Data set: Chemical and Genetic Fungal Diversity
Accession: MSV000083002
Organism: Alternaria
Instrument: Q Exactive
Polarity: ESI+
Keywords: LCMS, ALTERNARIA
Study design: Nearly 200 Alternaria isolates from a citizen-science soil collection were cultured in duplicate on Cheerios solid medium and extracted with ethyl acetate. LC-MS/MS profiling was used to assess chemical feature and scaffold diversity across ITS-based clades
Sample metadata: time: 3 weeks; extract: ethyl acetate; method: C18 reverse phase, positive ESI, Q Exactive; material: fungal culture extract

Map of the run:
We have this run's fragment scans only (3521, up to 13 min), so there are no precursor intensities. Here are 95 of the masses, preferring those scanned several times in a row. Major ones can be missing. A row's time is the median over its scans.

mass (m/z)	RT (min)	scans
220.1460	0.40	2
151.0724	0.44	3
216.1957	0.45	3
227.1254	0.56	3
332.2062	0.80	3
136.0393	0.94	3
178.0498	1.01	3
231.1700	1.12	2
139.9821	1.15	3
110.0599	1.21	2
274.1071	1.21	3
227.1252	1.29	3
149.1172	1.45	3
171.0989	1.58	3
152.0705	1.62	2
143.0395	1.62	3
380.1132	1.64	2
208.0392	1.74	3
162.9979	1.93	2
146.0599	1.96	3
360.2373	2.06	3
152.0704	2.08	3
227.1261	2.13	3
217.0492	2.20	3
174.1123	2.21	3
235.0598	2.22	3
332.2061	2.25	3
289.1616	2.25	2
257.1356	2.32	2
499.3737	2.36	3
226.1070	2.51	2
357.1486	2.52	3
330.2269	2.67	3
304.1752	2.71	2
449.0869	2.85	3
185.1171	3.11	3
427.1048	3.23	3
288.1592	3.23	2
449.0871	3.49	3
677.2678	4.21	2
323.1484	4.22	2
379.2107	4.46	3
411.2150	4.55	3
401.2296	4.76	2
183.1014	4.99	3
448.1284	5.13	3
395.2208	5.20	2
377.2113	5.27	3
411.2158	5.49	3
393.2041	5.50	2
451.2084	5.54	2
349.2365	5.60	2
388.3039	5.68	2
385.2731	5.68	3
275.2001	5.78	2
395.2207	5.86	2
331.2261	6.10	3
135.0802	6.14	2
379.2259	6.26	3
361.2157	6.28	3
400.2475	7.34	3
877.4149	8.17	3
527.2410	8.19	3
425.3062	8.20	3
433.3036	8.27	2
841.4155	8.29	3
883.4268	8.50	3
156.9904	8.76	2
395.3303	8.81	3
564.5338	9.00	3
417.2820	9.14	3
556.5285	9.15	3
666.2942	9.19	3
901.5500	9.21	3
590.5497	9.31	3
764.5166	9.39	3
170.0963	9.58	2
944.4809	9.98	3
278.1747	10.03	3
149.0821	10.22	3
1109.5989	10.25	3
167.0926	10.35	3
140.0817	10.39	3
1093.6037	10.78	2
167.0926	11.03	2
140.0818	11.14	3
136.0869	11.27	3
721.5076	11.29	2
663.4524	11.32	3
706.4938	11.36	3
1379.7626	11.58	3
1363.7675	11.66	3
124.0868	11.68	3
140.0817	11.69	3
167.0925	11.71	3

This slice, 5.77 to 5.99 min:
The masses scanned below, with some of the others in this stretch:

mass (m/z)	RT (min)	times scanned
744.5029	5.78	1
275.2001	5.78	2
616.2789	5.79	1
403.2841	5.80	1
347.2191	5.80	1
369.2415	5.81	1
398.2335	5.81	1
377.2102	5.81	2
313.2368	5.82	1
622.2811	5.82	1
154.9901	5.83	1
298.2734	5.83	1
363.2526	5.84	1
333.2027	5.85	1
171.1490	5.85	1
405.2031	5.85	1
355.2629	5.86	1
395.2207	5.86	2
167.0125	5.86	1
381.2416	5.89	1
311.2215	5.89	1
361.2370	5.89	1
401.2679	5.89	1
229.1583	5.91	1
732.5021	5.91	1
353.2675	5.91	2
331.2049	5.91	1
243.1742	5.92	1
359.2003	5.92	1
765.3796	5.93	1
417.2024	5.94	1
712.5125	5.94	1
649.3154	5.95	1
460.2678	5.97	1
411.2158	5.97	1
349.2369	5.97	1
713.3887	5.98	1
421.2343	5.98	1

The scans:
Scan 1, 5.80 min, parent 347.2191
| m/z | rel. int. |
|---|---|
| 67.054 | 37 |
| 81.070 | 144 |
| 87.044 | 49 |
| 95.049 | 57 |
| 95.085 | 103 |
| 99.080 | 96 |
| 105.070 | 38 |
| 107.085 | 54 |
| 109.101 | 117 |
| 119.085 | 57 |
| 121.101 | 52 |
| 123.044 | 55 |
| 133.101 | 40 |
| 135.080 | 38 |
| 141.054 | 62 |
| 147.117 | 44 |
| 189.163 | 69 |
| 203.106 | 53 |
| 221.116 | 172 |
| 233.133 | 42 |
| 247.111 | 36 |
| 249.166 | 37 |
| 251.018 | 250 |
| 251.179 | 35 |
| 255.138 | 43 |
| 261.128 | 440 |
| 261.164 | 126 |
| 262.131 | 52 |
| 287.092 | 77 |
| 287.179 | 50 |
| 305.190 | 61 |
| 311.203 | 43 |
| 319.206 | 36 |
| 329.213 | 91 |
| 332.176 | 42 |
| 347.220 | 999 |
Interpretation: By mass alone: 147.117 C11H15+, 141.054 C7H9O3+, 135.080 C9H11O+, 133.101 C10H13+, 123.044 C7H7O2+, 121.101 C9H13+, 119.085 C9H11+, 109.101 C8H13+, 107.085 C8H11+, 105.070 C8H9+, 99.080 C6H11O+, 95.085 C7H11+, 95.049 C6H7O+, 87.044 C4H7O2+, 81.070 C6H9+, 67.054 C5H7+.

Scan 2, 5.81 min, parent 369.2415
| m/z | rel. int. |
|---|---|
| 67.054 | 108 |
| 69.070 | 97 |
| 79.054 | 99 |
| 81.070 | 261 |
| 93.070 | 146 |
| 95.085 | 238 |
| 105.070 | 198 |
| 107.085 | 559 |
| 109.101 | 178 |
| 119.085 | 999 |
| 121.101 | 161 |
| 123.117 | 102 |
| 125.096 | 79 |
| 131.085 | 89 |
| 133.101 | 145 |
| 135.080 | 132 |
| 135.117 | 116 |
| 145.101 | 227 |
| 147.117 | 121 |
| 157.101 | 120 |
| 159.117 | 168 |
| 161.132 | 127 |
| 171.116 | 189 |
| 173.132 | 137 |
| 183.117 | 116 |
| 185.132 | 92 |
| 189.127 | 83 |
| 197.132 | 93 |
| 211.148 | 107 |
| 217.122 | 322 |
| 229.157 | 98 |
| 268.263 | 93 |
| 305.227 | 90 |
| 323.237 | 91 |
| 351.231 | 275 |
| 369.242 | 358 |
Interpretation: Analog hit: enoxolone | CC1(C(=O)O)CCC2(C)CCC3(C)C(=CC(=O)C4C5(C)CCC(O)C(C)(C)C5CCC43C)C2C1 | [M+H-H2O]+ | delta -84.0939 | -C6H12. (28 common, 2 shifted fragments) Ion formula C24H33O3+. Treat the relationship as a lead only.
Peaks:
  369.242 = precursor
  351.231 = C24H31O2+ loss of H2O
  323.237 = C23H31O+ loss of CH2O2
  185.132 = C14H17+
  183.117 = C14H15+
  173.132 = C13H17+
  171.116 = C13H15+
  161.132 = C12H17+
  159.117 = C12H15+
  157.101 = C12H13+
  147.117 = C11H15+
  145.101 = C11H13+
  135.117 = C10H15+
  135.080 = C9H11O+
  133.101 = C10H13+
  131.085 = C10H11+
  123.117 = C9H15+
  121.101 = C9H13+
  119.085 = C9H11+
  109.101 = C8H13+
  107.085 = C8H11+
  105.070 = C8H9+
  95.085 = C7H11+
  93.070 = C7H9+
  81.070 = C6H9+
  79.054 = C6H7+
  69.070 = C5H9+
  67.054 = C5H7+

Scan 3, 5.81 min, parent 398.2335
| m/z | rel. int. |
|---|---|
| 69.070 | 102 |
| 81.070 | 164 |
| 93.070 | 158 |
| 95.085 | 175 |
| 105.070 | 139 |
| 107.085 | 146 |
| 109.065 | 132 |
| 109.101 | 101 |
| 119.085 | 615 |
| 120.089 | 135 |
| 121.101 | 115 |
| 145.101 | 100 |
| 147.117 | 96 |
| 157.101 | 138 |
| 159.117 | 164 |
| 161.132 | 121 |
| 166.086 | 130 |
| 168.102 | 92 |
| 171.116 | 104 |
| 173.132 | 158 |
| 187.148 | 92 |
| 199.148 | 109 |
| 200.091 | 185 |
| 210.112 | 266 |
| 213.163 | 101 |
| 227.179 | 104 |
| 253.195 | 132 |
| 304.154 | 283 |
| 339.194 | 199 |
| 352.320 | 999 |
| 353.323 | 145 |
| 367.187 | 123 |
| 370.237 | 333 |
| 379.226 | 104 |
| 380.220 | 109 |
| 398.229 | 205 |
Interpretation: Ion formula probably C24H32NO4+. A better scan would help confirm this. Confidence 0.69.
Peaks:
  398.229 = precursor
  380.220 = C24H30NO3+ loss of H2O
  370.237 = C23H32NO3+ loss of CO
  339.194 = C22H27O3+ loss of C2H5NO
  304.154 = C17H22NO4+ loss of C7H10
  253.195 = C19H25+
  227.179 = C17H23+
  213.163 = C16H21+
  210.112 = C11H16NO3+
  200.091 = C9H14NO4+
  199.148 = C15H19+
  187.148 = C14H19+
  173.132 = C13H17+
  171.116 = C13H15+
  168.102 = C9H14NO2+
  166.086 = C9H12NO2+
  161.132 = C12H17+
  159.117 = C12H15+
  157.101 = C12H13+
  147.117 = C11H15+
  145.101 = C11H13+
  121.101 = C9H13+
  119.085 = C9H11+
  109.101 = C8H13+
  109.065 = C7H9O+
  107.085 = C8H11+
  105.070 = C8H9+
  95.085 = C7H11+
  93.070 = C7H9+
  81.070 = C6H9+
  69.070 = C5H9+
Structure candidates for C24H31NO4 [M+H]+, most likely first:
  Altercrasin E, CC=CC1C=C2C=CC3CC(C)CCC3C2(C)C(=O)C12C(=O)NC(C(C)O)C2=O, p=9%
  CC=CC=CC1C=CC2CC(C)C=CC2C1(C)C(O)=C1C(=O)NC(C(C)O)C1=O (in silico), p=6%
  something else, p=85%

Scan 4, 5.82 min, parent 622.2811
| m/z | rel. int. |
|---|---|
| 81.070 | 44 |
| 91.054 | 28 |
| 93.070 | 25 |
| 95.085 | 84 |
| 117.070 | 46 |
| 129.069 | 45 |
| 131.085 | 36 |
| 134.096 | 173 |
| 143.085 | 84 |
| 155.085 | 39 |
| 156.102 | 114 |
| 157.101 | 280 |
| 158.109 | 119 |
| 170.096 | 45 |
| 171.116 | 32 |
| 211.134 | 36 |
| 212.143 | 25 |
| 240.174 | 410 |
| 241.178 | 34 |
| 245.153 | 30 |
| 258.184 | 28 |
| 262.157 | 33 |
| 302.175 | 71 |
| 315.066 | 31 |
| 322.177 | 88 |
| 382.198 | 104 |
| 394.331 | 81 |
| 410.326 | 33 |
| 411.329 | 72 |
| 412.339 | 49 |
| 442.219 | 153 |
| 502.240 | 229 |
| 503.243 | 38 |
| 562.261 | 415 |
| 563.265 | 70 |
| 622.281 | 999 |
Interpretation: Mass differences fit C2H4O2 to 562.261, C6H12O6 to 442.219. By mass alone: 171.116 C13H15+, 170.096 C12H12N+, 157.101 C12H13+, 156.102 C8H14NO2+, 155.085 C12H11+, 143.085 C11H11+, 134.096 C9H12N+, 131.085 C10H11+, 129.069 C10H9+, 117.070 C9H9+, 95.085 C7H11+, 93.070 C7H9+, 91.054 C7H7+, 81.070 C6H9+.

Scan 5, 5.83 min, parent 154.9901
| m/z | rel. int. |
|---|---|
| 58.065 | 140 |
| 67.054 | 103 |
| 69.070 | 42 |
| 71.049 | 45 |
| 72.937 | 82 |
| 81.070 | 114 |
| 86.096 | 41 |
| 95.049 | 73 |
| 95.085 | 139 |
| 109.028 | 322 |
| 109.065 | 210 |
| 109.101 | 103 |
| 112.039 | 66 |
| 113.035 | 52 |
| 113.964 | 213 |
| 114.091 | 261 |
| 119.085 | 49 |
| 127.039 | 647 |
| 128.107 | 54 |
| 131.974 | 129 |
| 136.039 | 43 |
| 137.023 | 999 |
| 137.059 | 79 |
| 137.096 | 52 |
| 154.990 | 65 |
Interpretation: Likely iron adduct ion: FeC4H7N2O+. A better scan would help confirm this. Confidence 0.91.

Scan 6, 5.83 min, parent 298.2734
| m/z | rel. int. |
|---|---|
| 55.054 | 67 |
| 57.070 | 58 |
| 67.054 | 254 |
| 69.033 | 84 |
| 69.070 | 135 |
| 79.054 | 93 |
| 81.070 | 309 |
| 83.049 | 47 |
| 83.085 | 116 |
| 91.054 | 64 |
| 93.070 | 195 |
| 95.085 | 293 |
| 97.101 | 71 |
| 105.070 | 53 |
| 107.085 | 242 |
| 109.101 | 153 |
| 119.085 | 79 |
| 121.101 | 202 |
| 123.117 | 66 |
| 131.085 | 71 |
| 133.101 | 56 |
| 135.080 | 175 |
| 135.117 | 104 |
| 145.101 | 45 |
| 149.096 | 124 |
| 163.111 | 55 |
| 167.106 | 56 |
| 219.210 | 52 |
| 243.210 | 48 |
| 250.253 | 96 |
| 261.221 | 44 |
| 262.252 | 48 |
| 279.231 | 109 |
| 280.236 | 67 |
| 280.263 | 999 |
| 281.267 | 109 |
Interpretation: Tentatively the lipid SPB 18:2;O2 (C18H35NO2, [M+H]+). Confidence 0.51.
Peaks:
  280.263 = C18H34NO+ loss of H2O
  262.252 = C18H32N+ loss of 2 H2O
  250.253 = C17H32N+ loss of CH4O2
  219.210 = C16H27+
  163.111 = C11H15O+
  149.096 = C10H13O+
  145.101 = C11H13+
  135.117 = C10H15+
  135.080 = C9H11O+
  133.101 = C10H13+
  131.085 = C10H11+
  123.117 = C9H15+
  121.101 = C9H13+
  119.085 = C9H11+
  109.101 = C8H13+
  107.085 = C8H11+
  105.070 = C8H9+
  97.101 = C7H13+
  95.085 = C7H11+
  93.070 = C7H9+
  91.054 = C7H7+
  83.085 = C6H11+
  83.049 = C5H7O+
  81.070 = C6H9+
  79.054 = C6H7+
  69.070 = C5H9+
  69.033 = C4H5O+
  67.054 = C5H7+
  57.070 = C4H9+
  55.054 = C4H7+

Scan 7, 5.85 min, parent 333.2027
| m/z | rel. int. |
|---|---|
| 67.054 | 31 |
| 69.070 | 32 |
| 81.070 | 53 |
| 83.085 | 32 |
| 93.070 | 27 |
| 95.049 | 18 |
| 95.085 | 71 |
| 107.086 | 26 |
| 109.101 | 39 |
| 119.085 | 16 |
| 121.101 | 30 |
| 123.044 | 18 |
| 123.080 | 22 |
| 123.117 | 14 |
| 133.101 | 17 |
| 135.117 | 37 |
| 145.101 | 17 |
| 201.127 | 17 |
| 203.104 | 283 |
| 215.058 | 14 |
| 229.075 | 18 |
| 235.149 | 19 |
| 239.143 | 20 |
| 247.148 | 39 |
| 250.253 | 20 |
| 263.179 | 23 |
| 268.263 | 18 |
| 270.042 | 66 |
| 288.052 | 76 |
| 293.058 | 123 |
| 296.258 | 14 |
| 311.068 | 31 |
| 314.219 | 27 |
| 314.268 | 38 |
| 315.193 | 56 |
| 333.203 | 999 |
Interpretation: Ion C18H30NaO4+, likely [M+Na]+ of C18H30O4; structure open. A better scan would help confirm this. Confidence 0.90.
Peaks:
  333.203 = precursor
  315.193 = C18H28NaO3+ loss of H2O
  203.104 = C11H16NaO2+
  145.101 = C11H13+
  135.117 = C10H15+
  133.101 = C10H13+
  123.117 = C9H15+
  123.080 = C8H11O+
  123.044 = C7H7O2+
  121.101 = C9H13+
  119.085 = C9H11+
  109.101 = C8H13+
  107.086 = C8H11+
  95.085 = C7H11+
  95.049 = C6H7O+
  93.070 = C7H9+
  83.085 = C6H11+
  81.070 = C6H9+
  69.070 = C5H9+
  67.054 = C5H7+

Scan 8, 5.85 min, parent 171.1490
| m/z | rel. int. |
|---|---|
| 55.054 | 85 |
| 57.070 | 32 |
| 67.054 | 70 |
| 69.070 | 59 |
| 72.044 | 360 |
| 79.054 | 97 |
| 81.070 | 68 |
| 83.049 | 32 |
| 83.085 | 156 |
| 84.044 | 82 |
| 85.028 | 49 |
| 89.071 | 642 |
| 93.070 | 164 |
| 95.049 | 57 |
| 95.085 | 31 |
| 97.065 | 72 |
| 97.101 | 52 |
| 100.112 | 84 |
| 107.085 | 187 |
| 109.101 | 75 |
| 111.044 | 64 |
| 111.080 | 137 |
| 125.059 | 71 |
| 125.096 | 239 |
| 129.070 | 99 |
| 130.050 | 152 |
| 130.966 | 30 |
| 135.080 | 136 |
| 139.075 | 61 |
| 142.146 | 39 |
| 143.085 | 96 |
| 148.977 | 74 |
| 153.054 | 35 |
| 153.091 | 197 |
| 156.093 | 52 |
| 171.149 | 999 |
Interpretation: Ion C9H19N2O+, likely [M+H]+ of C9H18N2O; structure open. Confidence 0.87.
Peaks:
  171.149 = precursor
  125.096 = C8H13O+ loss of CH6N2
  111.080 = C7H11O+ loss of C2H8N2
  109.101 = C8H13+ loss of CH6N2O
  107.085 = C8H11+
  100.112 = C6H14N+ loss of C3H5NO
  97.101 = C7H13+ loss of C2H6N2O
  97.065 = C6H9O+ loss of C3H10N2
  95.085 = C7H11+ loss of C2H8N2O
  93.070 = C7H9+
  89.071 = C3H9N2O+ loss of C6H10
  84.044 = C4H6NO+ loss of C5H13N
  83.085 = C6H11+ loss of C3H8N2O
  83.049 = C5H7O+ loss of C4H12N2
  81.070 = C6H9+ loss of C3H10N2O
  79.054 = C6H7+
  72.044 = C3H6NO+ loss of C6H13N
  69.070 = C5H9+
  67.054 = C5H7+
  57.070 = C4H9+
  55.054 = C4H7+

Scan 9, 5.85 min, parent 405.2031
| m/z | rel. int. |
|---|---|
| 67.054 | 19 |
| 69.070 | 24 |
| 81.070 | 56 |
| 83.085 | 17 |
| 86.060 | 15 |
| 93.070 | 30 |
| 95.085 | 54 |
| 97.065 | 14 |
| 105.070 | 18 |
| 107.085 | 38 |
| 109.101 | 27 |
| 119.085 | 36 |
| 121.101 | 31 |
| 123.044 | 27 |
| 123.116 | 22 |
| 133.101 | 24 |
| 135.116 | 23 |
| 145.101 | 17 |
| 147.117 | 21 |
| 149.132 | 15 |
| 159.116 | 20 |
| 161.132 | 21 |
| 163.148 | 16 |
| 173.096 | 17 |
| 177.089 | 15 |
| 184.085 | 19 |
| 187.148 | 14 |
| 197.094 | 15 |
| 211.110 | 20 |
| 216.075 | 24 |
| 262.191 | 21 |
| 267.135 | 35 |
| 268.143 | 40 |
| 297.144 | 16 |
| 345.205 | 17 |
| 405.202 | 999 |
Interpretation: Ion formula probably C24H30NaO4+. Confidence 0.51.
Peaks:
  405.202 = precursor
  345.205 = C21H29O4+ loss of C3HNa
  268.143 = C16H21NaO2+•
  267.135 = C16H20NaO2+
  216.075 = C11H13NaO3+•
  211.110 = C13H16NaO+
  197.094 = C12H14NaO+
  187.148 = C14H19+
  184.085 = C11H13NaO+•
  177.089 = C9H14NaO2+
  173.096 = C12H13O+
  163.148 = C12H19+
  161.132 = C12H17+
  159.116 = C12H15+
  149.132 = C11H17+
  147.117 = C11H15+
  145.101 = C11H13+
  135.116 = C10H15+
  133.101 = C10H13+
  123.116 = C9H15+
  123.044 = C7H7O2+
  121.101 = C9H13+
  119.085 = C9H11+
  109.101 = C8H13+
  107.085 = C8H11+
  105.070 = C8H9+
  97.065 = C6H9O+
  95.085 = C7H11+
  93.070 = C7H9+
  83.085 = C6H11+
  81.070 = C6H9+
  69.070 = C5H9+
  67.054 = C5H7+

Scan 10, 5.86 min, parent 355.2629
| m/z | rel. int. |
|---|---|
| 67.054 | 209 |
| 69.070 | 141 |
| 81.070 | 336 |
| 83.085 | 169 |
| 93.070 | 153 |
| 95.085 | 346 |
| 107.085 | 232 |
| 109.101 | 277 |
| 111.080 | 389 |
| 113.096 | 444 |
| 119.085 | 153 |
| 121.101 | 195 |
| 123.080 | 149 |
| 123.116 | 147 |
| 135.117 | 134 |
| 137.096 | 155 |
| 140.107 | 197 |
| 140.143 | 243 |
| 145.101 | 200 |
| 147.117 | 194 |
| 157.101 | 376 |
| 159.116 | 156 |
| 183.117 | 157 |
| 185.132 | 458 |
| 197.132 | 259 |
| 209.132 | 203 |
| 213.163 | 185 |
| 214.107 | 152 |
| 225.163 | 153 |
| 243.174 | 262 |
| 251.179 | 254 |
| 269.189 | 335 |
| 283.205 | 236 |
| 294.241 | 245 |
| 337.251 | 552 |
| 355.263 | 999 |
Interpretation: Ion C24H35O2+, likely [M+H]+ of C24H34O2; structure open. Confidence 0.82.
Peaks:
  355.263 = precursor
  337.251 = C24H33O+ loss of H2O
  283.205 = C20H27O+ loss of C4H8O
  269.189 = C19H25O+ loss of C5H10O
  251.179 = C19H23+
  243.174 = C17H23O+
  225.163 = C17H21+
  213.163 = C16H21+
  209.132 = C16H17+
  197.132 = C15H17+
  185.132 = C14H17+
  183.117 = C14H15+
  159.116 = C12H15+
  157.101 = C12H13+
  147.117 = C11H15+
  145.101 = C11H13+
  137.096 = C9H13O+
  135.117 = C10H15+
  123.116 = C9H15+
  123.080 = C8H11O+
  121.101 = C9H13+
  119.085 = C9H11+
  113.096 = C7H13O+
  111.080 = C7H11O+
  109.101 = C8H13+
  107.085 = C8H11+
  95.085 = C7H11+
  93.070 = C7H9+
  83.085 = C6H11+
  81.070 = C6H9+
  69.070 = C5H9+
  67.054 = C5H7+
Structure candidates for C24H34O2 [M+H]+, most likely first:
  CC=C(C)C1C(C=CC=C(C)C(=O)CC)C2CC=C(C)CC2C2OC21C (in silico), p=19%
  something else, p=81%

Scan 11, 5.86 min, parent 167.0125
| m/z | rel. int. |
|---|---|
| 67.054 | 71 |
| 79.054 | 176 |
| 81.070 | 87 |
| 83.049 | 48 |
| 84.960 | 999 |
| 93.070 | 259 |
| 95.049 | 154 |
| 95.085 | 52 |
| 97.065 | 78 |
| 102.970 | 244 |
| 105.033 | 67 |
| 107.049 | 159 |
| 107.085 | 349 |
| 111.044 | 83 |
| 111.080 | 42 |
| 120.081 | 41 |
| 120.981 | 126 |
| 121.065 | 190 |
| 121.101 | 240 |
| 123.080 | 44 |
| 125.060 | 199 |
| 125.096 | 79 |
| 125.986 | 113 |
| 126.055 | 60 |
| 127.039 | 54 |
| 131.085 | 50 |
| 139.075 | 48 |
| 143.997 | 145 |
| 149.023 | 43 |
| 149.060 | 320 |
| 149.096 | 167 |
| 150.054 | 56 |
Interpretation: Likely calcium adduct ion: CaC5H7N2O2+. Confidence 0.54.

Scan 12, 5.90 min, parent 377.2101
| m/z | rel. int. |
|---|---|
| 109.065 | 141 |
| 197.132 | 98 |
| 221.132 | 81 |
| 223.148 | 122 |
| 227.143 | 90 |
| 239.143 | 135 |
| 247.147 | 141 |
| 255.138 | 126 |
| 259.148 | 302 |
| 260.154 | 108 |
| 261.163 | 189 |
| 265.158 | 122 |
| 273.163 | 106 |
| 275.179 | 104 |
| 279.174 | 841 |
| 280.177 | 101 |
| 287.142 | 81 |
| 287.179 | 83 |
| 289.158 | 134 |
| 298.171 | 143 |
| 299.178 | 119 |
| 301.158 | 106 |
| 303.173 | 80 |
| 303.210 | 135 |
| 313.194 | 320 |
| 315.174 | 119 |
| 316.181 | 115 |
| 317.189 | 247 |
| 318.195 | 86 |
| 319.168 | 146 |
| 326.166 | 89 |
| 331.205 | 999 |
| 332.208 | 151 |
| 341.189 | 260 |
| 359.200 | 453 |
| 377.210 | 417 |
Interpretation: Ion C25H29O3+, likely [M+H]+ of C25H28O3; structure open. Confidence 0.82.
Peaks:
  377.210 = precursor
  359.200 = C25H27O2+ loss of H2O
  341.189 = C25H25O+ loss of 2 H2O
  331.205 = C24H27O+ loss of CH2O2
  319.168 = C22H23O2+ loss of C3H6O
  317.189 = C23H25O+ loss of C2H4O2
  316.181 = C23H24O+•
  315.174 = C23H23O+ loss of C2H6O2
  313.194 = C24H25+ loss of CH2O2 + H2O
  303.210 = C23H27+ loss of C2H2O3
  303.173 = C22H23O+ loss of C3H6O2
  301.158 = C22H21O+ loss of C3H8O2
  298.171 = C23H22+•
  289.158 = C21H21O+ loss of C4H8O2
  287.179 = C22H23+ loss of C3H6O3
  287.142 = C21H19O+ loss of C4H10O2
  279.174 = C20H23O+ loss of C5H6O2
  275.179 = C21H23+
  273.163 = C21H21+
  265.158 = C19H21O+
  261.163 = C20H21+
  259.148 = C20H19+
  255.138 = C17H19O2+
  247.147 = C19H19+
  239.143 = C17H19O+
  227.143 = C16H19O+
  223.148 = C17H19+
  221.132 = C17H17+
  197.132 = C15H17+
  109.065 = C7H9O+

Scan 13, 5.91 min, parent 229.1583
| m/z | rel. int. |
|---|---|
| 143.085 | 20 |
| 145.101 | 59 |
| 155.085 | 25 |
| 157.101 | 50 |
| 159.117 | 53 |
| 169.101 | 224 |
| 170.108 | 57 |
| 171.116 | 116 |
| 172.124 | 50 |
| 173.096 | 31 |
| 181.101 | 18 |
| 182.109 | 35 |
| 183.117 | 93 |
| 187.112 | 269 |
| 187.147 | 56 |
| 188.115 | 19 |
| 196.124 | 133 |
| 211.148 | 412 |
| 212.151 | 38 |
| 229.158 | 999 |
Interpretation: Composition C16H21O+; not identified further. Confidence 1.00.
Peaks:
  229.158 = precursor
  211.148 = C16H19+ loss of H2O
  196.124 = C15H16+•
  187.147 = C14H19+ loss of C2H2O
  187.112 = C13H15O+ loss of C3H6
  183.117 = C14H15+ loss of C2H6O
  181.101 = C14H13+
  173.096 = C12H13O+ loss of C4H8
  172.124 = C13H16+•
  171.116 = C13H15+ loss of C3H6O
  170.108 = C13H14+•
  169.101 = C13H13+ loss of C3H8O
  159.117 = C12H15+ loss of C4H6O
  157.101 = C12H13+ loss of C4H8O
  155.085 = C12H11+ loss of C4H10O
  145.101 = C11H13+ loss of C5H8O
  143.085 = C11H11+ loss of C5H10O

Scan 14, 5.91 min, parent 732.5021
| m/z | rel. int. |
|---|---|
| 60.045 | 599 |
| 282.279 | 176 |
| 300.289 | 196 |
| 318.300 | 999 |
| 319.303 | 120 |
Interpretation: By mass alone: 60.045 C2H6NO+. Tentative formulas, best first: C42H70NO9+, score 0.32.

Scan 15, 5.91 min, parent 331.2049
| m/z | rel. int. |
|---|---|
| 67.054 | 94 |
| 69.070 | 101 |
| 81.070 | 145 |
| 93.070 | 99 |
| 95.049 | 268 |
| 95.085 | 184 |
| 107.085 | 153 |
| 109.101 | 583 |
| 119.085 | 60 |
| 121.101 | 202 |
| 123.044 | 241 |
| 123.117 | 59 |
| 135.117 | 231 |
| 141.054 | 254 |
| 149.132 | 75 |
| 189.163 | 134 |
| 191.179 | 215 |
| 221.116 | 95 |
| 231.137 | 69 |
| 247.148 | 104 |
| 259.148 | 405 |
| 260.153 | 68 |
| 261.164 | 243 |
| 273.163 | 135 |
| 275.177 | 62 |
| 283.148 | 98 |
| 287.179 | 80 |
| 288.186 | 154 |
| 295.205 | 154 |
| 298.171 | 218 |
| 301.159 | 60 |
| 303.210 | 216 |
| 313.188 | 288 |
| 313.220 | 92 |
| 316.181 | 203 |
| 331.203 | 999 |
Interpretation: Mass differences fit CO to 303.210. By mass alone: 149.132 C11H17+, 141.054 C7H9O3+, 135.117 C10H15+, 123.117 C9H15+, 123.044 C7H7O2+, 121.101 C9H13+, 119.085 C9H11+, 109.101 C8H13+, 107.085 C8H11+, 95.085 C7H11+, 95.049 C6H7O+, 93.070 C7H9+, 81.070 C6H9+, 69.070 C5H9+, 67.054 C5H7+.

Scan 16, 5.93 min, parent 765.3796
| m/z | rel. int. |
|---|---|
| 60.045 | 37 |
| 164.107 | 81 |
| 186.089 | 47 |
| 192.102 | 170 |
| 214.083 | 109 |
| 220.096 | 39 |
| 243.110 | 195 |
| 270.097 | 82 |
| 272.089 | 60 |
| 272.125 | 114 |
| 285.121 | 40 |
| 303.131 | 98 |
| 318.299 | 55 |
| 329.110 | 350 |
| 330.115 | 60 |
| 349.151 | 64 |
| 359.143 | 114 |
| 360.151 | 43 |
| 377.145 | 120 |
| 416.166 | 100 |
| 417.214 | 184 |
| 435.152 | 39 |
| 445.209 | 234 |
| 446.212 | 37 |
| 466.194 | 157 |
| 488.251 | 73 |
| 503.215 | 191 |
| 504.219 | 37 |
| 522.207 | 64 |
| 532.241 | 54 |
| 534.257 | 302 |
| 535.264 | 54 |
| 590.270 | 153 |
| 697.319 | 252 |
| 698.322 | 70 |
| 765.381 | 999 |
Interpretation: Ion formula probably C42H54N4NaO8+. Another ion of the same compound would help confirm this. Confidence 0.66.
Peaks:
  765.381 = precursor
  697.319 = C37H46N4NaO8+ loss of C5H8
  590.270 = C30H39N4NaO7+•
  535.264 = C39H35O2+
  534.257 = C28H37N3NaO6+
  532.241 = C28H35N3NaO6+
  522.207 = C25H31N4NaO7+•
  488.251 = C27H35N3NaO4+
  466.194 = C23H29N3NaO6+
  435.152 = C22H24N2NaO6+
  417.214 = C24H30N2NaO3+
  416.166 = C18H25N4NaO6+•
  360.151 = C16H23N3NaO5+
  349.151 = C19H22N2NaO3+
  329.110 = C15H18N2NaO5+
  318.299 = C18H40NO3+
  303.131 = C14H20N2NaO4+
  285.121 = C14H18N2NaO3+
  272.125 = C14H19NNaO3+
  272.089 = C13H15NNaO4+
  270.097 = C12H16NO6+
  243.110 = C12H16N2NaO2+
  220.096 = C12H14NO3+
  214.083 = C11H13NNaO2+
  192.102 = C11H14NO2+
  186.089 = C10H13NNaO+
  164.107 = C10H14NO+
  60.045 = C2H6NO+

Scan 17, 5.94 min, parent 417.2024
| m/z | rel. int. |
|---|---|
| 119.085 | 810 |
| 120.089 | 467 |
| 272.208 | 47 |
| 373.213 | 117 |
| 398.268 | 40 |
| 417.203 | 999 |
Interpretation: Ion C25H30NaO4+, likely [M+Na]+ of C25H30O4; structure open. Another ion of the same compound would help confirm this. Confidence 0.78.
Peaks:
  417.203 = precursor
  373.213 = C24H30NaO2+ loss of CO2
  119.085 = C9H11+

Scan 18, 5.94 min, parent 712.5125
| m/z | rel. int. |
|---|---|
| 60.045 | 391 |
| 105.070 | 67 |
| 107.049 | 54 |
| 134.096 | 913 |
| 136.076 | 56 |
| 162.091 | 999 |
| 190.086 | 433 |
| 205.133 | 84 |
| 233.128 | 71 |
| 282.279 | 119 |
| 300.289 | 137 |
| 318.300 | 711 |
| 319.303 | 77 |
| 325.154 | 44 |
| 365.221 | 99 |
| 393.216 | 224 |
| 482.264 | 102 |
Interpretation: By mass alone: 136.076 C8H10NO+, 134.096 C9H12N+, 107.049 C7H7O+, 105.070 C8H9+, 60.045 C2H6NO+.

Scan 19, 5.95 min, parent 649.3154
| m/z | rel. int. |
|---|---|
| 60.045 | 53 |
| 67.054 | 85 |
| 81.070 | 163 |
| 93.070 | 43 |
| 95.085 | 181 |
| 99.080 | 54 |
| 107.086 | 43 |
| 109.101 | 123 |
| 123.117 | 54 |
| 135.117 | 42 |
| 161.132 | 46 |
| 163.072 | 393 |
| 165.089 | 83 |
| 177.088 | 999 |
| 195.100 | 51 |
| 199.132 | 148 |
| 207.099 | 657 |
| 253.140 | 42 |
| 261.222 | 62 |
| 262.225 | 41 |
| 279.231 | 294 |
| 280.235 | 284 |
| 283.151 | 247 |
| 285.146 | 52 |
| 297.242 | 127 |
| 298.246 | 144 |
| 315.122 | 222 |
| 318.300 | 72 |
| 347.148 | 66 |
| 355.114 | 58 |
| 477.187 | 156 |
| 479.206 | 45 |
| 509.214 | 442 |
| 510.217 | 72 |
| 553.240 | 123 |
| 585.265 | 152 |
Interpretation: By mass alone: 123.117 C9H15+, 109.101 C8H13+, 99.080 C6H11O+, 95.085 C7H11+, 81.070 C6H9+, 67.054 C5H7+, 60.045 C2H6NO+.

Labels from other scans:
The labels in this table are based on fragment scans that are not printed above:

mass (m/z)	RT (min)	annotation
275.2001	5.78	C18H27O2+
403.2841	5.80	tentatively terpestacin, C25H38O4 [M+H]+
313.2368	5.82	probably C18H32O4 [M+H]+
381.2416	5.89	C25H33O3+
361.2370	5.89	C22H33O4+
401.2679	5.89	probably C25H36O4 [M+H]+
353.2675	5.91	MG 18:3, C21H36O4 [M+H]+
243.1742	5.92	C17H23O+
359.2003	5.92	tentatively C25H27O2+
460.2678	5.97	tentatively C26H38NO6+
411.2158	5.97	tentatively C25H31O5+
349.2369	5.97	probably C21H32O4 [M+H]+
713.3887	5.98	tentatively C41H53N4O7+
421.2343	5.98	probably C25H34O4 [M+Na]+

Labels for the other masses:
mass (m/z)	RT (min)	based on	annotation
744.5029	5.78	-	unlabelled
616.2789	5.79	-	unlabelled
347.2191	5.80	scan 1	unlabelled
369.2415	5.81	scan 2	C24H33O3+
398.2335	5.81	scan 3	tentatively C24H32NO4+
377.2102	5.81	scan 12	probably C25H28O3 [M+H]+
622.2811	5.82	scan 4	unlabelled
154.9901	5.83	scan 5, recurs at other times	probably an iron adduct ion (perhaps background, or a peak's tail)
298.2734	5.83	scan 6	tentatively SPB 18:2;O2, C18H35NO2 [M+H]+
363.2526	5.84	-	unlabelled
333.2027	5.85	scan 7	probably C18H30O4 [M+Na]+
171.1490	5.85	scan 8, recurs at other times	probably C9H18N2O [M+H]+ (perhaps background, or a peak's tail)
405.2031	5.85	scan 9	tentatively C24H30NaO4+
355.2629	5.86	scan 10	probably C24H34O2 [M+H]+
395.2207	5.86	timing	probably [M+H]+ of the molecule that gives 417.2024 (C25H30O4)
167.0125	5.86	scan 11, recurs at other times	probably a calcium adduct ion (perhaps background, or a peak's tail)
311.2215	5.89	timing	probably [M+H]+ of the molecule that gives 333.2027 (C18H30O4)
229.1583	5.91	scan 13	C16H21O+
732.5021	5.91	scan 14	unlabelled
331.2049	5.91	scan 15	unlabelled
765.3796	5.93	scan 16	tentatively C42H54N4NaO8+
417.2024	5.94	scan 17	probably C25H30O4 [M+Na]+
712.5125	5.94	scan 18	unlabelled
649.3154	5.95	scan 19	unlabelled

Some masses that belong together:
- At 5.85 min, 2 masses probably come from one molecule, C18H30O4: 333.2027 [M+Na]+ and 311.2215 [M+H]+.
- At 5.94 min, 2 masses probably come from one molecule, C25H30O4: 417.2024 [M+Na]+ and 395.2207 [M+H]+.